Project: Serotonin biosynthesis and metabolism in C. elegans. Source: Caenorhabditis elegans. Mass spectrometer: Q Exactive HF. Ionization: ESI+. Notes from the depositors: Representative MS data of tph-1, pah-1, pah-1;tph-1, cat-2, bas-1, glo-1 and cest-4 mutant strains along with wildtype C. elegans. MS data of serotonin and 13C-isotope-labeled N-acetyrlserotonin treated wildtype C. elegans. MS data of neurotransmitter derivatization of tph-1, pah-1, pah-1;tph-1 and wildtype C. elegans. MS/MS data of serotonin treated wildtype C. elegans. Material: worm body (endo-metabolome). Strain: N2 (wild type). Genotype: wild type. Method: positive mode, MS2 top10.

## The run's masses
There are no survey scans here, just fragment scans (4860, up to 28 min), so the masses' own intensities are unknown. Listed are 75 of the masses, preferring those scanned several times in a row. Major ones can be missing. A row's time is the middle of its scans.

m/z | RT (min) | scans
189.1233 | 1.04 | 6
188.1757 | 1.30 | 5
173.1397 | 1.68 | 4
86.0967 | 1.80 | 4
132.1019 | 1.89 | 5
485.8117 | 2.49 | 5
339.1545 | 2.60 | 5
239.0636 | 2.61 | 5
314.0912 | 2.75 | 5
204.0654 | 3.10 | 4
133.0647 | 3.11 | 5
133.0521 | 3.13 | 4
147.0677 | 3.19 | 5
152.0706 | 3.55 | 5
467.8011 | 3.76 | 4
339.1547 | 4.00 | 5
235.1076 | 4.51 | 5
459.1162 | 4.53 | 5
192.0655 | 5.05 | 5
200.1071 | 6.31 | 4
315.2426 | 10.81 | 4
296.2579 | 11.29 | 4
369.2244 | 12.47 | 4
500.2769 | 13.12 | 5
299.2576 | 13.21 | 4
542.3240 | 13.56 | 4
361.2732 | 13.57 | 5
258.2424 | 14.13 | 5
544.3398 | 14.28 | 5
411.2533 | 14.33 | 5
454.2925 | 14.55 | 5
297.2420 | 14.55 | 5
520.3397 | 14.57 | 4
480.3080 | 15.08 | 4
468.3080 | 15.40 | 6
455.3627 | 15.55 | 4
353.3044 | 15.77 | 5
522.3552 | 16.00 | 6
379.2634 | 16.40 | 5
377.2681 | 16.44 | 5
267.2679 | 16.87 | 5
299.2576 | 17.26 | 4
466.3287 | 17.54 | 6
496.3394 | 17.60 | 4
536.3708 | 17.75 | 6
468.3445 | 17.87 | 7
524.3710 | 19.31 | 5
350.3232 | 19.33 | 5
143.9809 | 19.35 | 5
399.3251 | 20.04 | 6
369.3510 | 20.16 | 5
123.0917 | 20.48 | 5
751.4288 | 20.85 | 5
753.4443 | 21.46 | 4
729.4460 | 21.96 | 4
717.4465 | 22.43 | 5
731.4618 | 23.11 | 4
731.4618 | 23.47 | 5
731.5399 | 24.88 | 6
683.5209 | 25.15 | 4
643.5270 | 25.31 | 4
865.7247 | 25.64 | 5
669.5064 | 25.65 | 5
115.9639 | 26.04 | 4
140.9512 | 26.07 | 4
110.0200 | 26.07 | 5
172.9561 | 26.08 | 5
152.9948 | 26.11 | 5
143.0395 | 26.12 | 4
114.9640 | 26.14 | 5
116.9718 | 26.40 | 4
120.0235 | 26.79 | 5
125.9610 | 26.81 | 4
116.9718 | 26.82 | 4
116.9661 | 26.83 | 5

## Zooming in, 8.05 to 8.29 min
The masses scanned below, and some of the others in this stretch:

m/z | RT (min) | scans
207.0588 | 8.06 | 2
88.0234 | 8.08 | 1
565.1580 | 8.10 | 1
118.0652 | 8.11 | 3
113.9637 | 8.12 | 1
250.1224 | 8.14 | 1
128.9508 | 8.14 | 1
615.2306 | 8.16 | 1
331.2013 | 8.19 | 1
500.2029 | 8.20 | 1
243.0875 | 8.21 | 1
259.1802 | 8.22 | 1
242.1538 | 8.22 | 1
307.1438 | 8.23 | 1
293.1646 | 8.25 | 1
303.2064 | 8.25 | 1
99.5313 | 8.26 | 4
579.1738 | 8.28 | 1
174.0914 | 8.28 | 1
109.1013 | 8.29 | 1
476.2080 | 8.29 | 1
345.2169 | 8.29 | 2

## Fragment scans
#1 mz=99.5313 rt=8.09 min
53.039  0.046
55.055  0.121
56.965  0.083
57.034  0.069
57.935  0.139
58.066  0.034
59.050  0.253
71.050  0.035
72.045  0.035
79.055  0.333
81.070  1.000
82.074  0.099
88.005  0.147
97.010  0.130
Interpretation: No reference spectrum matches. No confident formula.

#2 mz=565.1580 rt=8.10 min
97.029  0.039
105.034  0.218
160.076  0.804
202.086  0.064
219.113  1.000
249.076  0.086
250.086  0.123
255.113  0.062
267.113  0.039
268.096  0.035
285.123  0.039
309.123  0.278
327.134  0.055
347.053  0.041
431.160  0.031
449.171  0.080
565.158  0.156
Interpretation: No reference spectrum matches. Formula candidates: C30H26N2NaO8+, score 0.12; C26H30ClN2O10+, score 0.10.

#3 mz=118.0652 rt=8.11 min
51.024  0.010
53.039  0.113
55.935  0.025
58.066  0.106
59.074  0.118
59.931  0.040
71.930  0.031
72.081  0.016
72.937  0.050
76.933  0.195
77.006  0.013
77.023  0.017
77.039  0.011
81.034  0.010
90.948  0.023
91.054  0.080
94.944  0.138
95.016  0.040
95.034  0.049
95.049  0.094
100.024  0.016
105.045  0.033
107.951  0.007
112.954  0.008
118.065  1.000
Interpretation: The ion is C8H8N+.

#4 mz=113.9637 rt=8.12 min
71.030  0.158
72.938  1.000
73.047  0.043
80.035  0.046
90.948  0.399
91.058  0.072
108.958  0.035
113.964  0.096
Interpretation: Likely iron adduct ion: FeC2H4NO+. (p = 0.97)

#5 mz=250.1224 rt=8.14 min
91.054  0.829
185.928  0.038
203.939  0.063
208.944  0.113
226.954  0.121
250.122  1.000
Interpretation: Tentative composition C17H16NO+. (p = 0.71).
Peak formulas, by exact mass: 91.054: C7H7+; 250.122: precursor

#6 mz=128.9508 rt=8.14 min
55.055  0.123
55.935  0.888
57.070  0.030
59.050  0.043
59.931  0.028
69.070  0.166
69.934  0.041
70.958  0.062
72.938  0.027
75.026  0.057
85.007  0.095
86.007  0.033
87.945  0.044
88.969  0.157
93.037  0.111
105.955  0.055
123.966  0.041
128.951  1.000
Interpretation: Likely iron adduct ion: FeC2H3NO2+. (p = 0.97)

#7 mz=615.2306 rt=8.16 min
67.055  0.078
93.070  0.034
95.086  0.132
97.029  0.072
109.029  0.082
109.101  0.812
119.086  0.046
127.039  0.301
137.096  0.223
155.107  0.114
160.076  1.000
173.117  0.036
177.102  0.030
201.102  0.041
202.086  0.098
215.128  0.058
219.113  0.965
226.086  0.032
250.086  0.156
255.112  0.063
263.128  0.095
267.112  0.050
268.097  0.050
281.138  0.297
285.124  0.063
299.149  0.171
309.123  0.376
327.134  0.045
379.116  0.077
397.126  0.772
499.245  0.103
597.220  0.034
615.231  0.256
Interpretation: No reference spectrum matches. Formula candidates: C32H36N2NaO9+, score 0.11. Small ions: 155.107 C9H15O2+, 137.096 C9H13O+, 127.039 C6H7O3+, 109.101 C8H13+, 109.029 C6H5O2+, 97.029 C5H5O2+, 95.086 C7H11+, 67.055 C5H7+.

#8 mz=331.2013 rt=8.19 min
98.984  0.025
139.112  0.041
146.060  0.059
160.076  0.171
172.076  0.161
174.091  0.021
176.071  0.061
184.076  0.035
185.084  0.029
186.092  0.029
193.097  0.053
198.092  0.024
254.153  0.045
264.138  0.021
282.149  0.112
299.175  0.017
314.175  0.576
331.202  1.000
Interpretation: Ion C19H27N2O3+, likely [M+H]+ of C19H26N2O3; structure open. (p = 0.80).
Peak formulas, by exact mass: 139.112: C9H15O+; 146.060: C9H8NO+; 160.076: C10H10NO+; 172.076: C11H10NO+; 176.071: C10H10NO2+; 184.076: C12H10NO+; 186.092: C12H12NO+; 193.097: C10H13N2O2+; 198.092: C13H12NO+; 254.153: C17H20NO+ (C2H7NO2 lost); 282.149: C18H20NO2+; 314.175: C19H24NO3+ (NH3 lost); 331.202: precursor

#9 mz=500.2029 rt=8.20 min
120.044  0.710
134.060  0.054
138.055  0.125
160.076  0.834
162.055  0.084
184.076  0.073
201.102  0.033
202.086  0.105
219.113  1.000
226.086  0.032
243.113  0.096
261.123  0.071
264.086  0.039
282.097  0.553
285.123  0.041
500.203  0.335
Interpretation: [M+H]+ of C25H29N3O8; probably CC(=O)NCCc1c[nH]c2ccc(OC3OC(COC(=O)c4ccccc4N)C(O)C(O)C3O)cc12 or a near isomer. (p = 0.80). Likely class: Organooxygen compounds.
Peak formulas, by exact mass: 120.044: C7H6NO+; 134.060: C8H8NO+; 138.055: C7H8NO2+; 160.076: C10H10NO+; 162.055: C9H8NO2+; 184.076: C12H10NO+; 202.086: C12H12NO2+; 219.113: C12H15N2O2+; 243.113: C14H15N2O2+; 261.123: C14H17N2O3+; 282.097: C13H16NO6+; 285.123: C16H17N2O3+; 500.203: precursor

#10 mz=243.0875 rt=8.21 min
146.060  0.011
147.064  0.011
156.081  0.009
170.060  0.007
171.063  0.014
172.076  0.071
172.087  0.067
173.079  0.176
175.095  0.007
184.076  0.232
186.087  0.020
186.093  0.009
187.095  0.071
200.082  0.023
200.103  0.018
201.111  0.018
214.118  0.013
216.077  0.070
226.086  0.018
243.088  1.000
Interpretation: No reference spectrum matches. No confident formula. Mass differences fit HCN to 216.077, HNCO to 200.082. Small ions: 172.087 C10H10N3+.

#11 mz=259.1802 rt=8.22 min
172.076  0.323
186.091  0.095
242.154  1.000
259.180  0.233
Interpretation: Ion C16H23N2O+, likely [M+H]+ of C16H22N2O; structure open. (p = 0.97).
Peak formulas, by exact mass: 172.076: C11H10NO+ (C5H13N lost); 186.091: C12H12NO+ (C4H11N lost); 242.154: C16H20NO+ (NH3 lost); 259.180: precursor

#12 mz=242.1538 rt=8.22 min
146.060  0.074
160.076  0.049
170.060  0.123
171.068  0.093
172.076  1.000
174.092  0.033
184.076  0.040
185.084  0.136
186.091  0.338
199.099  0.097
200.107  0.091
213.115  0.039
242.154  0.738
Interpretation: Appears at about the same time as scan 11, and together they fit one molecule, C16H22N2O, as [M+H]+ there and [M+H-NH3]+ here. So this ion is probably C16H20NO+.
Peak formulas, by exact mass: 146.060: C9H8NO+ (C7H12 lost); 160.076: C10H10NO+ (C6H10 lost); 170.060: C11H8NO+ (C5H12 lost); 172.076: C11H10NO+ (C5H10 lost); 185.084: C12H11NO+•; 186.091: C12H12NO+ (C4H8 lost); 200.107: C13H14NO+ (C3H6 lost); 242.154: precursor

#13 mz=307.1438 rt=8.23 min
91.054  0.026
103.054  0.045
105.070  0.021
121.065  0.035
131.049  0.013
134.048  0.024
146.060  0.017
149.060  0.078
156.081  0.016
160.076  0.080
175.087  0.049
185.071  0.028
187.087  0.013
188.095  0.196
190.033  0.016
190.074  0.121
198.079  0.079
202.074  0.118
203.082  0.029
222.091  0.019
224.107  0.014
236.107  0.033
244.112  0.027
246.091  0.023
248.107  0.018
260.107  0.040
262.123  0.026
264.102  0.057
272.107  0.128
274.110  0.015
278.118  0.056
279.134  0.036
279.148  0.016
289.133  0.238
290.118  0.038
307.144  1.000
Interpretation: Ion C19H19N2O2+, likely [M+H]+ of C19H18N2O2; structure open. (p = 0.82).
Ranked candidates for C19H18N2O2 [M+H]+: O=C(NCCc1c[nH]c2ccc(O)cc12)C1Cc2ccccc21 (in silico) (0.14); N-[2-(5-hydroxy-1H-indol-3-yl)ethyl]-3-phenylprop-2-enamide, O=C(C=Cc1ccccc1)NCCc1c[nH]c2ccc(O)cc12 (0.10); none of these (0.76)
Peak formulas, by exact mass: 91.054: C7H7+; 103.054: C8H7+; 105.070: C8H9+; 121.065: C8H9O+; 131.049: C9H7O+; 134.048: C7H6N2O+•; 146.060: C9H8NO+; 149.060: C9H9O2+; 156.081: C11H10N+; 160.076: C10H10NO+; 175.087: C10H11N2O+; 185.071: C11H9N2O+; 187.087: C11H11N2O+; 188.095: C11H12N2O+•; 190.074: C10H10N2O2+•; 198.079: C12H10N2O+•; 202.074: C11H10N2O2+•; 203.082: C11H11N2O2+; 222.091: C15H12NO+ (C4H7NO lost); 224.107: C15H14NO+ (C4H5NO lost); 236.107: C16H14NO+ (C3H5NO lost); 244.112: C18H14N+ (CH5NO2 lost); 246.091: C17H12NO+ (C2H7NO lost); 248.107: C17H14NO+ (C2H5NO lost); 260.107: C18H14NO+ (CH5NO lost); 262.123: C18H16NO+ (CH3NO lost); 264.102: C17H14NO2+ (C2H5N lost); 272.107: C19H14NO+ (H2O + NH3 lost); 278.118: C18H16NO2+ (CH3N lost); 289.133: C19H17N2O+ (H2O lost); 290.118: C19H16NO2+ (NH3 lost); 307.144: precursor

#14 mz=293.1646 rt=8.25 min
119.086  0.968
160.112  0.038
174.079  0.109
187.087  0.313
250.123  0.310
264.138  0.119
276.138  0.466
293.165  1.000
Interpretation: The ion is C19H21N2O+. (p = 0.99). Likely class: Harmala alkaloids.
Peak formulas, by exact mass: 119.086: C9H11+; 174.079: C10H10N2O+•; 187.087: C11H11N2O+; 250.123: C17H16NO+ (C2H5N lost); 264.138: C18H18NO+ (CH3N lost); 276.138: C19H18NO+ (NH3 lost); 293.165: precursor

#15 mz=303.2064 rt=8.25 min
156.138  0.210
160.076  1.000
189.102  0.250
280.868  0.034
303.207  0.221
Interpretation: Ion C18H27N2O2+, likely [M+H]+ of C18H26N2O2; structure open. (p = 0.96). Likely class: Indoles and derivatives.
Ranked candidates for C18H26N2O2 [M+H]+: CCCCCC(=O)CCNCCc1c[nH]c2ccc(O)cc12 (in silico) (0.14); CCCCCCCC(=O)NCCc1c[nH]c2ccc(O)cc12 (in silico) (0.06); none of these (0.80)
Peak formulas, by exact mass: 156.138: C9H18NO+; 160.076: C10H10NO+; 189.102: C11H13N2O+; 303.207: precursor

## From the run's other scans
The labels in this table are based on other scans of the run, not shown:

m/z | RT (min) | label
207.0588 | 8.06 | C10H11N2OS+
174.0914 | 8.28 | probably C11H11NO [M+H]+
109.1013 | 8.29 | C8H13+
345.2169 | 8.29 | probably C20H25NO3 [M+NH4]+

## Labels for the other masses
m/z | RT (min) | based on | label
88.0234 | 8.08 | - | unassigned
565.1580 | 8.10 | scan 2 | unassigned
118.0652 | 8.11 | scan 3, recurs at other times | probably C8H8N+ (perhaps background, or a peak's tail)
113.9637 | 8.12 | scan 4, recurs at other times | probably an iron adduct ion (perhaps background, or a peak's tail)
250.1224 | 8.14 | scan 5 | tentatively C17H16NO+
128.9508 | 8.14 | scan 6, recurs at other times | probably an iron adduct ion (perhaps background, or a peak's tail)
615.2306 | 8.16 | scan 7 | unassigned
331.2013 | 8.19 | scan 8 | probably C19H26N2O3 [M+H]+
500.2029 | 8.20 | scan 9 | likely CC(=O)NCCc1c[nH]c2ccc(OC3OC(COC(=O)c4ccccc4N)C(O)C(O)C3O)cc12 or an isomer, C25H29N3O8 [M+H]+
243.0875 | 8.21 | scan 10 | unassigned
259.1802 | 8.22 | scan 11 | probably C16H22N2O [M+H]+
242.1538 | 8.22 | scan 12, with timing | probably [M+H-NH3]+ of the molecule that gives 259.1802 (C16H22N2O)
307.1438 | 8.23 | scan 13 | probably C19H18N2O2 [M+H]+
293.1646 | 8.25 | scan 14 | C19H21N2O+
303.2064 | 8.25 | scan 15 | probably C18H26N2O2 [M+H]+
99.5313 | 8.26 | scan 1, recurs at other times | unassigned (perhaps background, or a peak's tail)
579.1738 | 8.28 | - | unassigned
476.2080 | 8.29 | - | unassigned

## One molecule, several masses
- At 8.22 min, 2 masses probably come from one molecule, C16H22N2O: 259.1802 [M+H]+ and 242.1538 [M+H-NH3]+.